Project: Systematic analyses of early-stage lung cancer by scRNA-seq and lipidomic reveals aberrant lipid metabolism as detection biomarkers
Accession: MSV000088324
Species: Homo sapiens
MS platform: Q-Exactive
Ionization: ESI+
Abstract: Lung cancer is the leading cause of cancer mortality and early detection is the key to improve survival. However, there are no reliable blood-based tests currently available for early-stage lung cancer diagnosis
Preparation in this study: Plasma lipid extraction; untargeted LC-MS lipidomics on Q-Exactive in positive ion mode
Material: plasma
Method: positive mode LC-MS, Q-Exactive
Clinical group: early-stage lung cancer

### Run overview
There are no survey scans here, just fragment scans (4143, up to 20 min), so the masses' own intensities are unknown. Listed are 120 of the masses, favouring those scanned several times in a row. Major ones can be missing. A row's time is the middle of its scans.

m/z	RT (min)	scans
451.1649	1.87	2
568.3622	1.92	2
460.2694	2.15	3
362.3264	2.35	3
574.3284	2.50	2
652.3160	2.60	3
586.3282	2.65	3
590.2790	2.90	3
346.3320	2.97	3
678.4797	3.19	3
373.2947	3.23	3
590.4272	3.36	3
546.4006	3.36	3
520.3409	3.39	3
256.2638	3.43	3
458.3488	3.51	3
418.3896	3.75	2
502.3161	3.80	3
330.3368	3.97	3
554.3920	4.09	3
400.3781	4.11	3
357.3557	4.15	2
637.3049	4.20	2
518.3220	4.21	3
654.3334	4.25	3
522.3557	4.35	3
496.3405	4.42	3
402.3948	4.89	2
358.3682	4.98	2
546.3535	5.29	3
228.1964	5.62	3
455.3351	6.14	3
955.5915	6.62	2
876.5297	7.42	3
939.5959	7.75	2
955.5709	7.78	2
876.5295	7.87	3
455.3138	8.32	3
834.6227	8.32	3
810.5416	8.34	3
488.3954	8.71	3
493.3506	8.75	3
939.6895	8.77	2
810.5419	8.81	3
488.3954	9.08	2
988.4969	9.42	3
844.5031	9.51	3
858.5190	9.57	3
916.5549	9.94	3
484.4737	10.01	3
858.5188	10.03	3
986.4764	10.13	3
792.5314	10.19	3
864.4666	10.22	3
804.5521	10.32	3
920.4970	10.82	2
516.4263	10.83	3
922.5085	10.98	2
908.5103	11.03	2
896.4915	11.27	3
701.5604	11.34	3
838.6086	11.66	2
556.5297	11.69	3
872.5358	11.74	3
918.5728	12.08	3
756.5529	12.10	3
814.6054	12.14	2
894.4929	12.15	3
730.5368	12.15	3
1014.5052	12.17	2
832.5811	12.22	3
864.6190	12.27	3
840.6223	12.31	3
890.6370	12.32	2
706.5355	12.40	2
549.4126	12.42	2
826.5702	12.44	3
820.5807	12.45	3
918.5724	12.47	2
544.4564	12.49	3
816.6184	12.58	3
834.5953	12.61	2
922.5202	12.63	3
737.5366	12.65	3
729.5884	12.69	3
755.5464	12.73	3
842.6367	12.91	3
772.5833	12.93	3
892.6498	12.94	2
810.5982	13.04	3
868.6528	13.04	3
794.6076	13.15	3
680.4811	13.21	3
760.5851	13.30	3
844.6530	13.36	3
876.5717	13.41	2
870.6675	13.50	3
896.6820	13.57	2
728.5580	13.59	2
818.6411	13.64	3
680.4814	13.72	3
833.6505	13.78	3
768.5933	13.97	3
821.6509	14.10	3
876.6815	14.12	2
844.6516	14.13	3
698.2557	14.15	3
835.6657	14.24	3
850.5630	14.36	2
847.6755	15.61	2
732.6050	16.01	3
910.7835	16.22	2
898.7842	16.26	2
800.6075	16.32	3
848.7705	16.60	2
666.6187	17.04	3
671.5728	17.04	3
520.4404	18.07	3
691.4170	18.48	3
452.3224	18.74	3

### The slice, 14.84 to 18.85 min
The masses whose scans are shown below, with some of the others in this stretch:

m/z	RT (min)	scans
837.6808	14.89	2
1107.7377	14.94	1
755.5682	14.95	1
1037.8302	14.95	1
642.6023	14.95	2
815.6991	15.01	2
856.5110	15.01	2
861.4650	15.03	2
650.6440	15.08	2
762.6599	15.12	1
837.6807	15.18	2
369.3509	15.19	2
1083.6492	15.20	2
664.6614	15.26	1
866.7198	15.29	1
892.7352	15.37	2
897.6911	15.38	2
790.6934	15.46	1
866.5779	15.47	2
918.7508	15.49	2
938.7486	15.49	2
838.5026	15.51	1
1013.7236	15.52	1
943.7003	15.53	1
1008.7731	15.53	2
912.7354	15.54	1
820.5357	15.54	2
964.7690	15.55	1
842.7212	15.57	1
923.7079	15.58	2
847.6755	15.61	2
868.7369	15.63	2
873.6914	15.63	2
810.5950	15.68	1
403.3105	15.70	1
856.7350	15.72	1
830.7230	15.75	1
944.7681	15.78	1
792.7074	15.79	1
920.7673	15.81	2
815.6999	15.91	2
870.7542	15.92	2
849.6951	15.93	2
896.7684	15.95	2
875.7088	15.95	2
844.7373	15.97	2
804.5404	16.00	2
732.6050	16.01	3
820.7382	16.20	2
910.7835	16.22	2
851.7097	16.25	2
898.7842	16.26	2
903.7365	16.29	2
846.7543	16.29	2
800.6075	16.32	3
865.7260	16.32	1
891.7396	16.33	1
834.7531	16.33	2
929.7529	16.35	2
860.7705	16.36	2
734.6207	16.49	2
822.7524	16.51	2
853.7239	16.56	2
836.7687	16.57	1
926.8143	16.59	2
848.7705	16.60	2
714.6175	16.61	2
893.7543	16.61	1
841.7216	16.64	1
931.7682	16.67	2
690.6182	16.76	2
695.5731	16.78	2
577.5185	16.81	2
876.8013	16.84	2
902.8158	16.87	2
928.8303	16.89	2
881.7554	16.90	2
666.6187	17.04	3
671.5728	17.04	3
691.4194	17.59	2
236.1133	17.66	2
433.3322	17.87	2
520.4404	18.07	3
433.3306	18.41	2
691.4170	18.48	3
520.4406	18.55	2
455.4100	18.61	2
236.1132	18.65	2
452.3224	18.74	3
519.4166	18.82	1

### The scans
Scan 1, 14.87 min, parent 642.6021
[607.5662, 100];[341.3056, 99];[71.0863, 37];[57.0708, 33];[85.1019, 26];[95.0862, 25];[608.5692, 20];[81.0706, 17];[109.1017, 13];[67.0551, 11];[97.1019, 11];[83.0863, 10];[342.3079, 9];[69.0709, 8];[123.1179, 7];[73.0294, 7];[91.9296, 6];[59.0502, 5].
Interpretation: Fragments are those of a diacylglycerol. Mass fits DG 18:0_18:0, C39H76O5, as [M+NH4]+.
Annotated peaks: 607.5662 C39H75O4+ loss of H2O + NH3; 341.3056 C21H41O3+; 123.1179 C9H15+; 109.1017 C8H13+; 97.1019 C7H13+; 95.0862 C7H11+; 85.1019 C6H13+; 83.0863 C6H11+; 81.0706 C6H9+; 73.0294 C3H5O2+; 71.0863 C5H11+; 69.0709 C5H9+; 67.0551 C5H7+; 59.0502 C3H7O+; 57.0708 C4H9+

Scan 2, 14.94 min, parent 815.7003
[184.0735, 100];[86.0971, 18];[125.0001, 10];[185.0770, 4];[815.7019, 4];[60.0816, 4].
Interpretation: sphingomyelin; SM 42:1;O2; C47H95N2O6P; [M+H]+. Only the total of carbons and double bonds is known.
Annotated peaks: 815.7019 C47H96N2O6P+ (precursor); 184.0735 C5H15NO4P+; 125.0001 C2H6O4P+; 86.0971 C5H12N+

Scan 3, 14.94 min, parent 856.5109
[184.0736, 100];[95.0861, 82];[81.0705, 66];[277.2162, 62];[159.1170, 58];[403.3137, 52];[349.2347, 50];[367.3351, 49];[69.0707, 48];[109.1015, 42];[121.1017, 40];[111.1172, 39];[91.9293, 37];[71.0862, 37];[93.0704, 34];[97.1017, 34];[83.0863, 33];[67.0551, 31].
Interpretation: Fragments with one fitting formula: 121.1017 C9H13+, 111.1172 C8H15+, 109.1015 C8H13+, 97.1017 C7H13+, 95.0861 C7H11+, 93.0704 C7H9+, 83.0863 C6H11+, 81.0705 C6H9+, 71.0862 C5H11+, 69.0707 C5H9+, 67.0551 C5H7+.

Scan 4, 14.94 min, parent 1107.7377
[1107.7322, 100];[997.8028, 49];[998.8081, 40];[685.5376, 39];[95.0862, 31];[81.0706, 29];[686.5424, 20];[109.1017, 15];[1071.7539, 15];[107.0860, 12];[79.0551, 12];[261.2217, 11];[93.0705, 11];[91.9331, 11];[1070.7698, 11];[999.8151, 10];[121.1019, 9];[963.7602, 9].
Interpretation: Fragments with one fitting formula: 121.1019 C9H13+, 109.1017 C8H13+, 107.0860 C8H11+, 95.0862 C7H11+, 93.0705 C7H9+, 81.0706 C6H9+, 79.0551 C6H7+.

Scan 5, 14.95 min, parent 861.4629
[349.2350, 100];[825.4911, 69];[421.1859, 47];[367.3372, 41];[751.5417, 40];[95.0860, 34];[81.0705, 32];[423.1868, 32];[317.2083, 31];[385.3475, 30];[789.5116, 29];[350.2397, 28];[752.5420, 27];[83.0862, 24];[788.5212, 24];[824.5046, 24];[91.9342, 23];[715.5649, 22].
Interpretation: Mass differences fit HCl to 825.4911. Fragments with one fitting formula: 95.0860 C7H11+, 83.0862 C6H11+, 81.0705 C6H9+.

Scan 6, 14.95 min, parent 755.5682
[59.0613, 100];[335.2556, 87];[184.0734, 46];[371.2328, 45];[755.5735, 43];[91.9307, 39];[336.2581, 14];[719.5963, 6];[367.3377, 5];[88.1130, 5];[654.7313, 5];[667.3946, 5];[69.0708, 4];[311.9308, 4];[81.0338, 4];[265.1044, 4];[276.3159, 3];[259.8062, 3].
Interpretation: Fragments with one fitting formula: 59.0613 C2H7N2+. Formula candidates: C42H80N2O7P+ 0.12.

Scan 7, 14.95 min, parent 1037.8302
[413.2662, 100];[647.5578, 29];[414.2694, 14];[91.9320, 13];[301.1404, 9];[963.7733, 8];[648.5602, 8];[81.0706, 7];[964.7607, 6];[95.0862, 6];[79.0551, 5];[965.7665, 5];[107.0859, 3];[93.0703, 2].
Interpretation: Fragments with one fitting formula: 95.0862 C7H11+, 81.0706 C6H9+, 79.0551 C6H7+.

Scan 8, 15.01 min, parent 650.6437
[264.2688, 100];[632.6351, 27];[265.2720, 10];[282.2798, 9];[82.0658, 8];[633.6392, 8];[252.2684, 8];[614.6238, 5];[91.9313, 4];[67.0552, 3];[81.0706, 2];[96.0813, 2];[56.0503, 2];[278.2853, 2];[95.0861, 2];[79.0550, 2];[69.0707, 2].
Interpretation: Fragments are those of a ceramide. Mass fits Cer 18:1;O2/24:0, C42H83NO3, as [M+H]+.
Annotated peaks: 632.6351 C42H82NO2+ loss of H2O; 614.6238 C42H80NO+ loss of 2 H2O; 282.2798 C18H36NO+; 264.2688 C18H34N+; 252.2684 C17H34N+; 82.0658 C5H8N+

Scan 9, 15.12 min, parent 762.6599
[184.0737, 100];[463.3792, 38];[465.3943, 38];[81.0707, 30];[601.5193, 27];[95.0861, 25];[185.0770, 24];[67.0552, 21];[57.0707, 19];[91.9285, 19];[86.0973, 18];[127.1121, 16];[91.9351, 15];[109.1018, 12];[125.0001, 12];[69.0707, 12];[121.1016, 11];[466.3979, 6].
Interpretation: Level 4: C47H88NO6+.
Annotated peaks: 601.5193 C39H69O4+ loss of C8H19NO2; 465.3943 C29H53O4+; 463.3792 C29H51O4+; 127.1121 C8H15O+; 121.1016 C9H13+; 109.1018 C8H13+; 95.0861 C7H11+; 86.0973 C5H12N+; 81.0707 C6H9+; 69.0707 C5H9+; 67.0552 C5H7+; 57.0707 C4H9+

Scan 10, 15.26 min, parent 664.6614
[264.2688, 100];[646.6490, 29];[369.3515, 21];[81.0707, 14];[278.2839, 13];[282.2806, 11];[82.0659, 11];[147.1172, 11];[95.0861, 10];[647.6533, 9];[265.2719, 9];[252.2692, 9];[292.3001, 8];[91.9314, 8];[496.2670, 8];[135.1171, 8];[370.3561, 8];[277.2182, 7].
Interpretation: [M+H]+ of Cer 18:1;O2/25:0, C43H85NO3 (rule-based lipid annotation).
Annotated peaks: 646.6490 C43H84NO2+ loss of H2O; 292.3001 C20H38N+; 282.2806 C18H36NO+; 278.2839 C19H36N+; 277.2182 C18H29O2+; 264.2688 C18H34N+; 252.2692 C17H34N+; 147.1172 C11H15+; 135.1171 C10H15+; 95.0861 C7H11+; 82.0659 C5H8N+; 81.0707 C6H9+

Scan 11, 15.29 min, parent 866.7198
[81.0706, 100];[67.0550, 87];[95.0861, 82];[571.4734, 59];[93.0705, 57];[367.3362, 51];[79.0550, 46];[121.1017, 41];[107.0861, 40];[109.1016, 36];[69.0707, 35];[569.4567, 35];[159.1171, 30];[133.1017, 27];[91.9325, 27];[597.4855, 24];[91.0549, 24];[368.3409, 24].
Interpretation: Composition C55H96NO6+; not identified further. (p = 1.00). Class: Glycerolipids.
Annotated peaks: 571.4734 C37H63O4+; 569.4567 C37H61O4+; 367.3362 C27H43+; 159.1171 C12H15+; 133.1017 C10H13+; 121.1017 C9H13+; 109.1016 C8H13+; 107.0861 C8H11+; 95.0861 C7H11+; 93.0705 C7H9+; 91.0549 C7H7+; 81.0706 C6H9+; 79.0550 C6H7+; 69.0707 C5H9+; 67.0550 C5H7+

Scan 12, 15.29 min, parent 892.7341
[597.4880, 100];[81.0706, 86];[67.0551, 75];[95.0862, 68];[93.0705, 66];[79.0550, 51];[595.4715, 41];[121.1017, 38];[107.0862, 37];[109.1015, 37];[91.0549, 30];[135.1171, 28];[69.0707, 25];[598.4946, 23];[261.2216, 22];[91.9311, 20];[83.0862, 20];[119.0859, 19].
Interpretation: triacylglycerol; TG 54:8; C57H94O6; [M+NH4]+. Only the total of carbons and double bonds is known.
Annotated peaks: 598.4946 C39H66O4+•; 597.4880 C39H65O4+; 595.4715 C39H63O4+; 261.2216 C18H29O+; 135.1171 C10H15+; 121.1017 C9H13+; 119.0859 C9H11+; 109.1015 C8H13+; 107.0862 C8H11+; 95.0862 C7H11+; 93.0705 C7H9+; 91.0549 C7H7+; 83.0862 C6H11+; 81.0706 C6H9+; 79.0550 C6H7+; 69.0707 C5H9+; 67.0551 C5H7+

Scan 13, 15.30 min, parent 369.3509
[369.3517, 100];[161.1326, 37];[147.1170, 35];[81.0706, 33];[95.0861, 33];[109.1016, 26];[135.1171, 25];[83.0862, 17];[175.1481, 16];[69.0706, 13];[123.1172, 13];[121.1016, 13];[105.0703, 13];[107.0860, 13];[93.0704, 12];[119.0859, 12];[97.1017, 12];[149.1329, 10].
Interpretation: Composition C27H45+; not identified further. (p = 1.00). Class: Steroids and steroid derivatives.
Annotated peaks: 369.3517 C27H45+ (precursor); 175.1481 C13H19+ loss of C14H26; 161.1326 C12H17+; 149.1329 C11H17+; 147.1170 C11H15+; 135.1171 C10H15+; 123.1172 C9H15+; 121.1016 C9H13+; 119.0859 C9H11+; 109.1016 C8H13+; 107.0860 C8H11+; 105.0703 C8H9+; 97.1017 C7H13+; 95.0861 C7H11+; 93.0704 C7H9+; 83.0862 C6H11+; 81.0706 C6H9+; 69.0706 C5H9+

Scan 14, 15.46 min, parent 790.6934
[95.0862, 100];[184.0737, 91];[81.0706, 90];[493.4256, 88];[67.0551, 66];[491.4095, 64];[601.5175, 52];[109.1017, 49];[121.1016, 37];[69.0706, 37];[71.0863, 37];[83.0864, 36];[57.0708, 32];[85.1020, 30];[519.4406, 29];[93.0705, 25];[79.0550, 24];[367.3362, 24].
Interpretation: Formula only (level 4): ion C49H92NO6+; adduct uncertain.
Annotated peaks: 601.5175 C39H69O4+ loss of C10H23NO2; 519.4406 C33H59O4+; 493.4256 C31H57O4+; 491.4095 C31H55O4+; 367.3362 C27H43+; 121.1016 C9H13+; 109.1017 C8H13+; 95.0862 C7H11+; 93.0705 C7H9+; 85.1020 C6H13+; 83.0864 C6H11+; 81.0706 C6H9+; 79.0550 C6H7+; 71.0863 C5H11+; 69.0706 C5H9+; 67.0551 C5H7+; 57.0708 C4H9+

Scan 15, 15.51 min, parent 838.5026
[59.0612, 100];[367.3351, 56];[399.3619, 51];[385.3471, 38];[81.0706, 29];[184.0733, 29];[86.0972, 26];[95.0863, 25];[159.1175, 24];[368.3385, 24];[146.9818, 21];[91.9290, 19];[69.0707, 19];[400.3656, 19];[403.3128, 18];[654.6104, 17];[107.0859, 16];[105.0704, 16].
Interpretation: Fragments with one fitting formula: 159.1175 C12H15+, 107.0859 C8H11+, 105.0704 C8H9+, 95.0863 C7H11+, 86.0972 C5H12N+, 81.0706 C6H9+, 69.0707 C5H9+, 59.0612 C2H7N2+.

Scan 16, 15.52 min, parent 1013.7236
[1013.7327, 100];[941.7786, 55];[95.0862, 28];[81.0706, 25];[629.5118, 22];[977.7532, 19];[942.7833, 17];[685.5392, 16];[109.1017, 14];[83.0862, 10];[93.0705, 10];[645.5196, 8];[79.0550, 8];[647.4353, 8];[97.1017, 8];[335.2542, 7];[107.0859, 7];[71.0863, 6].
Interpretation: Mass differences fit HCl to 977.7532. Fragments with one fitting formula: 109.1017 C8H13+, 107.0859 C8H11+, 97.1017 C7H13+, 95.0862 C7H11+, 93.0705 C7H9+, 83.0862 C6H11+, 81.0706 C6H9+, 79.0550 C6H7+, 71.0863 C5H11+.

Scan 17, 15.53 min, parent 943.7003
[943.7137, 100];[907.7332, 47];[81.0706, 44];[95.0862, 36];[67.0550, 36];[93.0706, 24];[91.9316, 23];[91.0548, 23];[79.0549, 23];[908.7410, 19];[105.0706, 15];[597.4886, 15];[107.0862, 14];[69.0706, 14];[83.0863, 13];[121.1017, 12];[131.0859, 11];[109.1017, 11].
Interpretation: Tentative composition C58H96NaO8+. Another ion of the same compound would help confirm this. (p = 0.66).
Annotated peaks: 943.7137 C58H96NaO8+ (precursor); 131.0859 C10H11+; 121.1017 C9H13+; 109.1017 C8H13+; 107.0862 C8H11+; 105.0706 C8H9+; 95.0862 C7H11+; 93.0706 C7H9+; 91.0548 C7H7+; 83.0863 C6H11+; 81.0706 C6H9+; 79.0549 C6H7+; 69.0706 C5H9+; 67.0550 C5H7+

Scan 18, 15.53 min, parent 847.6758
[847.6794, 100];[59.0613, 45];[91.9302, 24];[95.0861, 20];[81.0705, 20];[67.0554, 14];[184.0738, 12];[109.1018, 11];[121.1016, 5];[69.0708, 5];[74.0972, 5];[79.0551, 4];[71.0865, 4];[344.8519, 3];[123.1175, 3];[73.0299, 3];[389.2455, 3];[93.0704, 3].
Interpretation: Tentative composition C53H92NaO6+. (p = 0.72).
Annotated peaks: 847.6794 C53H92NaO6+ (precursor); 389.2455 C25H34NaO2+; 123.1175 C9H15+; 121.1016 C9H13+; 109.1018 C8H13+; 95.0861 C7H11+; 93.0704 C7H9+; 81.0705 C6H9+; 79.0551 C6H7+; 73.0299 C3H5O2+; 71.0865 C5H11+; 69.0708 C5H9+; 67.0554 C5H7+

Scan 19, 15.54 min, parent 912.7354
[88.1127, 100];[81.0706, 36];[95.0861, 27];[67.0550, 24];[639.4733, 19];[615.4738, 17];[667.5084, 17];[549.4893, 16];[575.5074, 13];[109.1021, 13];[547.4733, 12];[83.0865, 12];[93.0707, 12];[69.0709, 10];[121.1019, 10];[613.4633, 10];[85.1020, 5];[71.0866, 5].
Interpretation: Fragments with one fitting formula: 121.1019 C9H13+, 109.1021 C8H13+, 95.0861 C7H11+, 93.0707 C7H9+, 88.1127 C5H14N+, 85.1020 C6H13+, 83.0865 C6H11+, 81.0706 C6H9+, 71.0866 C5H11+, 69.0709 C5H9+, 67.0550 C5H7+.

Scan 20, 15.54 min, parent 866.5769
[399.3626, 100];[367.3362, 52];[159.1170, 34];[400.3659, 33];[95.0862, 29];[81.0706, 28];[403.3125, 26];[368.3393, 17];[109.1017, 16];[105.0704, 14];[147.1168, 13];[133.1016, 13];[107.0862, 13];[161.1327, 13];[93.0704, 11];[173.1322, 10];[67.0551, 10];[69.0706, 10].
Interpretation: Fragments with one fitting formula: 133.1016 C10H13+, 109.1017 C8H13+, 107.0862 C8H11+, 105.0704 C8H9+, 95.0862 C7H11+, 93.0704 C7H9+, 81.0706 C6H9+, 69.0706 C5H9+, 67.0551 C5H7+.

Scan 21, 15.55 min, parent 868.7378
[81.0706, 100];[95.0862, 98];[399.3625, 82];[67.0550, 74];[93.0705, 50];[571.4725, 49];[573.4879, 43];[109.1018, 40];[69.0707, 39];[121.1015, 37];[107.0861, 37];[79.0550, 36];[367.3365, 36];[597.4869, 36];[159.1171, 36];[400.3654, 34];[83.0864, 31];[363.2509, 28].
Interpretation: Lipid: TG 52:6 (C55H94O6, [M+NH4]+).
Annotated peaks: 597.4869 C39H65O4+; 573.4879 C37H65O4+; 571.4725 C37H63O4+; 399.3625 C28H47O+; 367.3365 C27H43+; 159.1171 C12H15+; 121.1015 C9H13+; 109.1018 C8H13+; 107.0861 C8H11+; 95.0862 C7H11+; 93.0705 C7H9+; 83.0864 C6H11+; 81.0706 C6H9+; 79.0550 C6H7+; 69.0707 C5H9+; 67.0550 C5H7+

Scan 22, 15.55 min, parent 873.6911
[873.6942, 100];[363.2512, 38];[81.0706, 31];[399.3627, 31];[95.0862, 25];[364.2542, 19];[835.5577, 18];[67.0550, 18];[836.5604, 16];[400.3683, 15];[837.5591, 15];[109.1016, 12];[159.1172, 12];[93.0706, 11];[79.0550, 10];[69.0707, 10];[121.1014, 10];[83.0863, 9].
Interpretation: Appears at about the same time as scan 21, and together they fit one molecule, C55H94O6, as [M+NH4]+ there and [M+Na]+ here. So this ion is probably C55H94NaO6+.
Annotated peaks: 873.6942 C55H94NaO6+ (precursor); 363.2512 C20H36NaO4+; 159.1172 C12H15+; 121.1014 C9H13+; 109.1016 C8H13+; 95.0862 C7H11+; 93.0706 C7H9+; 83.0863 C6H11+; 81.0706 C6H9+; 79.0550 C6H7+; 69.0707 C5H9+; 67.0550 C5H7+

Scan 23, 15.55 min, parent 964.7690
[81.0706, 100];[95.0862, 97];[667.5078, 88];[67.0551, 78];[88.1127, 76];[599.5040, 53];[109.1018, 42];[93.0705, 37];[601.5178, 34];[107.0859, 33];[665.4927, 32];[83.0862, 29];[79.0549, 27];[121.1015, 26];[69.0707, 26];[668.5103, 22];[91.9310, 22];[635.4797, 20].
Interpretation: Fragments with one fitting formula: 121.1015 C9H13+, 109.1018 C8H13+, 107.0859 C8H11+, 95.0862 C7H11+, 93.0705 C7H9+, 88.1127 C5H14N+, 83.0862 C6H11+, 81.0706 C6H9+, 79.0549 C6H7+, 69.0707 C5H9+, 67.0551 C5H7+.

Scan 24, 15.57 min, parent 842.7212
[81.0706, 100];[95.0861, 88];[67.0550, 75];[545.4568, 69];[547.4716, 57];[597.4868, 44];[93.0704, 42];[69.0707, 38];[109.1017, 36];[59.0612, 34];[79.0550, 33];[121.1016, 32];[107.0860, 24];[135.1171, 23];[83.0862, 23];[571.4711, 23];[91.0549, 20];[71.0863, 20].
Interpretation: Level 3: TG 50:5 | C53H92O6 | [M+NH4]+.
Annotated peaks: 597.4868 C39H65O4+; 571.4711 C37H63O4+; 547.4716 C35H63O4+; 545.4568 C35H61O4+; 135.1171 C10H15+; 121.1016 C9H13+; 109.1017 C8H13+; 107.0860 C8H11+; 95.0861 C7H11+; 93.0704 C7H9+; 91.0549 C7H7+; 83.0862 C6H11+; 81.0706 C6H9+; 79.0550 C6H7+; 71.0863 C5H11+; 69.0707 C5H9+; 67.0550 C5H7+

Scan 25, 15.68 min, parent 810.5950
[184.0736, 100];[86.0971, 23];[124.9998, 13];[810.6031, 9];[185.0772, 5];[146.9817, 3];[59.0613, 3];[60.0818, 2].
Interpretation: Likely formula C46H84NO8P ([M+H]+, ion C46H85NO8P+). (p = 0.94). Class: Glycerophospholipids.
Annotated peaks: 810.6031 C46H85NO8P+ (precursor); 184.0736 C5H15NO4P+; 124.9998 C2H6O4P+; 86.0971 C5H12N+

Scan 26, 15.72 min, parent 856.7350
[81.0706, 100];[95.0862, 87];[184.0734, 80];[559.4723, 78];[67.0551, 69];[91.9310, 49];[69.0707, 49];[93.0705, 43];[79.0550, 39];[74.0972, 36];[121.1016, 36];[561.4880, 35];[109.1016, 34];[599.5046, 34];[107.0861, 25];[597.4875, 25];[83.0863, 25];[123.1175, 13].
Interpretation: The ion is best explained as C54H98NO6+.
Annotated peaks: 599.5046 C39H67O4+; 597.4875 C39H65O4+; 561.4880 C36H65O4+; 559.4723 C36H63O4+; 123.1175 C9H15+; 121.1016 C9H13+; 109.1016 C8H13+; 107.0861 C8H11+; 95.0862 C7H11+; 93.0705 C7H9+; 83.0863 C6H11+; 81.0706 C6H9+; 79.0550 C6H7+; 74.0972 C4H12N+; 69.0707 C5H9+; 67.0551 C5H7+

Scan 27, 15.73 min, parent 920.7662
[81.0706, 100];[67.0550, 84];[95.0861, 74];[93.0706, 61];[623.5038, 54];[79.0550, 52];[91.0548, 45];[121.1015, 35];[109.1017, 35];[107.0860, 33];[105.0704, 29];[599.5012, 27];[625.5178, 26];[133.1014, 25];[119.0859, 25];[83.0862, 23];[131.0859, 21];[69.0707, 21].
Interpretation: Level 3: TG 56:8 | C59H98O6 | [M+NH4]+.
Annotated peaks: 625.5178 C41H69O4+; 623.5038 C41H67O4+; 599.5012 C39H67O4+; 133.1014 C10H13+; 131.0859 C10H11+; 121.1015 C9H13+; 119.0859 C9H11+; 109.1017 C8H13+; 107.0860 C8H11+; 105.0704 C8H9+; 95.0861 C7H11+; 93.0706 C7H9+; 91.0548 C7H7+; 83.0862 C6H11+; 81.0706 C6H9+; 79.0550 C6H7+; 69.0707 C5H9+; 67.0550 C5H7+

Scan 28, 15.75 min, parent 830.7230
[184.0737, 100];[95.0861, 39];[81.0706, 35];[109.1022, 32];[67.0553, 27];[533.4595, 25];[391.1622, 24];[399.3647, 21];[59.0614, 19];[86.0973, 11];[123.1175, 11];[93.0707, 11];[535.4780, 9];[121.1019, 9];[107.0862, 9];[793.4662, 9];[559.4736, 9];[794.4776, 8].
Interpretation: Formula only (level 4): ion C52H96NO6+; adduct uncertain.
Annotated peaks: 559.4736 C36H63O4+; 535.4780 C34H63O4+; 533.4595 C34H61O4+; 399.3647 C28H47O+; 123.1175 C9H15+; 121.1019 C9H13+; 109.1022 C8H13+; 107.0862 C8H11+; 95.0861 C7H11+; 93.0707 C7H9+; 86.0973 C5H12N+; 81.0706 C6H9+; 67.0553 C5H7+

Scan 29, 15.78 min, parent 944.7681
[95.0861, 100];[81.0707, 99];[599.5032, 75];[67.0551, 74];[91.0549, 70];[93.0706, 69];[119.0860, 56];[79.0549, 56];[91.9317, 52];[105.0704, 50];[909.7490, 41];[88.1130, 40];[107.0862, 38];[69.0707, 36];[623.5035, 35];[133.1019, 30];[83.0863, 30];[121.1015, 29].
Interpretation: Composition C61H102NO6+; not identified further. (p = 0.99). Class: Glycerolipids.
Annotated peaks: 623.5035 C41H67O4+; 599.5032 C39H67O4+; 133.1019 C10H13+; 121.1015 C9H13+; 119.0860 C9H11+; 107.0862 C8H11+; 105.0704 C8H9+; 95.0861 C7H11+; 93.0706 C7H9+; 91.0549 C7H7+; 83.0863 C6H11+; 81.0707 C6H9+; 79.0549 C6H7+; 69.0707 C5H9+; 67.0551 C5H7+

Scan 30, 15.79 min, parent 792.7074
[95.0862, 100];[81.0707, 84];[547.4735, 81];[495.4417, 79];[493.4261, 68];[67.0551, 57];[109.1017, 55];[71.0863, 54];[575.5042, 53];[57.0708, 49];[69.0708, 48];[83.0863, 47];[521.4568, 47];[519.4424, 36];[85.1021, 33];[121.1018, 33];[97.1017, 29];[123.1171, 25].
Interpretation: Lipid: TG 46:2 (C49H90O6, [M+NH4]+).
Annotated peaks: 575.5042 C37H67O4+; 547.4735 C35H63O4+; 521.4568 C33H61O4+; 519.4424 C33H59O4+; 495.4417 C31H59O4+; 493.4261 C31H57O4+; 123.1171 C9H15+; 121.1018 C9H13+; 109.1017 C8H13+; 97.1017 C7H13+; 95.0862 C7H11+; 85.1021 C6H13+; 83.0863 C6H11+; 81.0707 C6H9+; 71.0863 C5H11+; 69.0708 C5H9+; 67.0551 C5H7+; 57.0708 C4H9+

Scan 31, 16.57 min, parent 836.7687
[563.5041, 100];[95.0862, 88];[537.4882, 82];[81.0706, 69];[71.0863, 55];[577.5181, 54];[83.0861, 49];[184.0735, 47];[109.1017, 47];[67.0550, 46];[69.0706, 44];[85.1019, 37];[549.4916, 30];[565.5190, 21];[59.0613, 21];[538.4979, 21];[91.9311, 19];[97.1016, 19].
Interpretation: Level 3: TG 49:1 | C52H98O6 | [M+NH4]+.
Annotated peaks: 577.5181 C37H69O4+; 565.5190 C36H69O4+; 563.5041 C36H67O4+; 549.4916 C35H65O4+; 537.4882 C34H65O4+; 109.1017 C8H13+; 97.1016 C7H13+; 95.0862 C7H11+; 85.1019 C6H13+; 83.0861 C6H11+; 81.0706 C6H9+; 71.0863 C5H11+; 69.0706 C5H9+; 67.0550 C5H7+

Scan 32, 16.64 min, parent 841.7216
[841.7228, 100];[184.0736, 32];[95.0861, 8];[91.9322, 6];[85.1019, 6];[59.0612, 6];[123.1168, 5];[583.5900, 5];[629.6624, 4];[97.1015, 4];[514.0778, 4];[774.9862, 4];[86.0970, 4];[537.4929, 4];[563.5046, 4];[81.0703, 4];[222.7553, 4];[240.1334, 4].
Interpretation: Appears at about the same time as scan 31, and the two masses fit one molecule, C52H98O6, as [M+NH4]+ there and [M+Na]+ here. Without that clue: Fragments with one fitting formula: 97.1015 C7H13+, 95.0861 C7H11+, 86.0970 C5H12N+, 85.1019 C6H13+, 81.0703 C6H9+, 59.0612 C2H7N2+.

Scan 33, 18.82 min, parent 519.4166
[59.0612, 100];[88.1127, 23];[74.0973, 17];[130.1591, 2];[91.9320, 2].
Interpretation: Formula candidates: C31H55N2O4+ 0.73. The first would be C31H54N2O4 as [M+H]+. If C31H55N2O4+: fragments: 88.1127 C5H14N+, 74.0973 C4H12N+, 59.0612 C2H7N2+.

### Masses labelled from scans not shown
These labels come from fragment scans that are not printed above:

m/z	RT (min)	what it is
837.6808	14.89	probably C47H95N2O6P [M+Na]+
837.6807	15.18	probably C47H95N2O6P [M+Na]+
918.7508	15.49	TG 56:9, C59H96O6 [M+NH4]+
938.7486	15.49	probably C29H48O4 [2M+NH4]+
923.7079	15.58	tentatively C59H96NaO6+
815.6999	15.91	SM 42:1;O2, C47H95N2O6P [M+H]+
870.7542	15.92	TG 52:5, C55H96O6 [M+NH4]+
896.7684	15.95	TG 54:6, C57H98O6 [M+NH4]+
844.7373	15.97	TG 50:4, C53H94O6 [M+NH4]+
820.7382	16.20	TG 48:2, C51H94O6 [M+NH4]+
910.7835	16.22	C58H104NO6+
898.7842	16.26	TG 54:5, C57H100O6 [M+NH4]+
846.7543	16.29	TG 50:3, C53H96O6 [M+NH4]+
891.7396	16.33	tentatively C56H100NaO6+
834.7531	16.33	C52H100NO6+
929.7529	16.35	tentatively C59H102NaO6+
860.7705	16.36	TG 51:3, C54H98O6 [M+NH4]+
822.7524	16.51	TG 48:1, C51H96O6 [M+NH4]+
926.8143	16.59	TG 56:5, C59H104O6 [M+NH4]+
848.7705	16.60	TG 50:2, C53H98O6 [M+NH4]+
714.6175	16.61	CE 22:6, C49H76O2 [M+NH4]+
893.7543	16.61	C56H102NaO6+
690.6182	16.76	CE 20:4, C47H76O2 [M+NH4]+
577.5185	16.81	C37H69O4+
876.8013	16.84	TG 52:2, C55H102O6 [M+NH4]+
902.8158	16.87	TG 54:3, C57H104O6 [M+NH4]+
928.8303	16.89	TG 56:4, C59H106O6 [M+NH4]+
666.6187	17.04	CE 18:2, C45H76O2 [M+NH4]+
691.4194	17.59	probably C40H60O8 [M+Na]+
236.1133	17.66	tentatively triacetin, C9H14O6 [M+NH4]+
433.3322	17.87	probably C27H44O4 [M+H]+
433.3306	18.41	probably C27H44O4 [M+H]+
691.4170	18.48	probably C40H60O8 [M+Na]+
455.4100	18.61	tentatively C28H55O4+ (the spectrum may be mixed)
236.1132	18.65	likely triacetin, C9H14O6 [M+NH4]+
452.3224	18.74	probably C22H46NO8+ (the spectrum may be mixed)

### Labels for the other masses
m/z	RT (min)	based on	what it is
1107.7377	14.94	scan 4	not assigned
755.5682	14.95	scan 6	not assigned
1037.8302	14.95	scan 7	not assigned
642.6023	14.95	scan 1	DG 18:0_18:0, C39H76O5 [M+NH4]+
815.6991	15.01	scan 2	SM 42:1;O2, C47H95N2O6P [M+H]+
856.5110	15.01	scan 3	not assigned
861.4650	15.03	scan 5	not assigned
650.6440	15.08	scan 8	Cer 18:1;O2/24:0, C42H83NO3 [M+H]+
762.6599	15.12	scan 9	C47H88NO6+
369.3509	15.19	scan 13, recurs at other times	C27H45+ (perhaps background, or a peak's tail)
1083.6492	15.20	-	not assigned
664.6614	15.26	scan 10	Cer 18:1;O2/25:0, C43H85NO3 [M+H]+
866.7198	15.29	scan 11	C55H96NO6+
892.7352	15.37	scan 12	TG 54:8, C57H94O6 [M+NH4]+
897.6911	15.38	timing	probably [M+Na]+ of the molecule that gives 892.7352 (TG 54:8)
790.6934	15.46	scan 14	C49H92NO6+
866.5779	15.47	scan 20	not assigned
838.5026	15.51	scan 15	not assigned
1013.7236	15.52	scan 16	not assigned
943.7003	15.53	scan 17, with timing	probably [2M+Na]+ of the molecule that gives 938.7486 (C29H48O4)
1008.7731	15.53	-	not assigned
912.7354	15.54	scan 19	not assigned
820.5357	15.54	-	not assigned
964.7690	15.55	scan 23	not assigned
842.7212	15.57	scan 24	TG 50:5, C53H92O6 [M+NH4]+
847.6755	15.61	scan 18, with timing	probably [M+Na]+ of the molecule that gives 842.7212 (TG 50:5)
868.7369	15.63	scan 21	TG 52:6, C55H94O6 [M+NH4]+
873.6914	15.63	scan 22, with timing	probably [M+Na]+ of the molecule that gives 868.7369 (TG 52:6)
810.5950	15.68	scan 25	probably C46H84NO8P [M+H]+
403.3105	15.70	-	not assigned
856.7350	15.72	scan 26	C54H98NO6+
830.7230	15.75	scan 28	C52H96NO6+
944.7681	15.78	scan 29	C61H102NO6+
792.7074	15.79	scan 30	TG 46:2, C49H90O6 [M+NH4]+
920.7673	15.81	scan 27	TG 56:8, C59H98O6 [M+NH4]+
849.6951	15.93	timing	probably [M+Na]+ of the molecule that gives 844.7373 (TG 50:4)
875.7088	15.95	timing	probably [M+Na]+ of the molecule that gives 870.7542 (TG 52:5)
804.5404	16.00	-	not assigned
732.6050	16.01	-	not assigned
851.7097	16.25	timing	probably [M+Na]+ of the molecule that gives 846.7543 (TG 50:3)
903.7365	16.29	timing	probably [M+Na]+ of the molecule that gives 898.7842 (TG 54:5)
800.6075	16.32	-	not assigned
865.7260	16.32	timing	probably [M+Na]+ of the molecule that gives 860.7705 (TG 51:3)
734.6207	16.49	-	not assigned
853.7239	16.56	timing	probably [M+Na]+ of the molecule that gives 848.7705 (TG 50:2)
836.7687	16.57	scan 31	TG 49:1, C52H98O6 [M+NH4]+
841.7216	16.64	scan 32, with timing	probably [M+Na]+ of the molecule that gives 836.7687 (TG 49:1)
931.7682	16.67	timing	probably [M+Na]+ of the molecule that gives 926.8143 (TG 56:5)
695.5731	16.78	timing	probably [M+Na]+ of the molecule that gives 690.6182 (CE 20:4)
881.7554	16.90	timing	probably [M+Na]+ of the molecule that gives 876.8013 (TG 52:2)
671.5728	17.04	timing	probably [M+Na]+ of the molecule that gives 666.6187 (CE 18:2)
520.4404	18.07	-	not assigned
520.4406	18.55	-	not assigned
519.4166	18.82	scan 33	not assigned

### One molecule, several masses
- At 15.37 min, 2 masses probably come from one molecule, TG 54:8 (C57H94O6): 892.7352 [M+NH4]+ and 897.6911 [M+Na]+.
- At 15.49 min, 2 masses probably come from one molecule, C29H48O4: 938.7486 [2M+NH4]+ and 943.7003 [2M+Na]+.
- At 15.57 min, 2 masses probably come from one molecule, TG 50:5 (C53H92O6): 842.7212 [M+NH4]+ and 847.6755 [M+Na]+.
- At 15.63 min, 2 masses probably come from one molecule, TG 52:6 (C55H94O6): 868.7369 [M+NH4]+ and 873.6914 [M+Na]+.
- At 15.92 min, 2 masses probably come from one molecule, TG 52:5 (C55H96O6): 870.7542 [M+NH4]+ and 875.7088 [M+Na]+.
- At 15.97 min, 2 masses probably come from one molecule, TG 50:4 (C53H94O6): 844.7373 [M+NH4]+ and 849.6951 [M+Na]+.
- At 16.26 min, 2 masses probably come from one molecule, TG 54:5 (C57H100O6): 898.7842 [M+NH4]+ and 903.7365 [M+Na]+.
- At 16.29 min, 2 masses probably come from one molecule, TG 50:3 (C53H96O6): 846.7543 [M+NH4]+ and 851.7097 [M+Na]+.
- At 16.36 min, 2 masses probably come from one molecule, TG 51:3 (C54H98O6): 860.7705 [M+NH4]+ and 865.7260 [M+Na]+.
- At 16.57 min, 2 masses probably come from one molecule, TG 49:1 (C52H98O6): 836.7687 [M+NH4]+ and 841.7216 [M+Na]+.
- At 16.59 min, 2 masses probably come from one molecule, TG 56:5 (C59H104O6): 926.8143 [M+NH4]+ and 931.7682 [M+Na]+.
- At 16.60 min, 2 masses probably come from one molecule, TG 50:2 (C53H98O6): 848.7705 [M+NH4]+ and 853.7239 [M+Na]+.
- At 16.76 min, 2 masses probably come from one molecule, CE 20:4 (C47H76O2): 690.6182 [M+NH4]+ and 695.5731 [M+Na]+.
- At 16.84 min, 2 masses probably come from one molecule, TG 52:2 (C55H102O6): 876.8013 [M+NH4]+ and 881.7554 [M+Na]+.
- At 17.04 min, 2 masses probably come from one molecule, CE 18:2 (C45H76O2): 666.6187 [M+NH4]+ and 671.5728 [M+Na]+.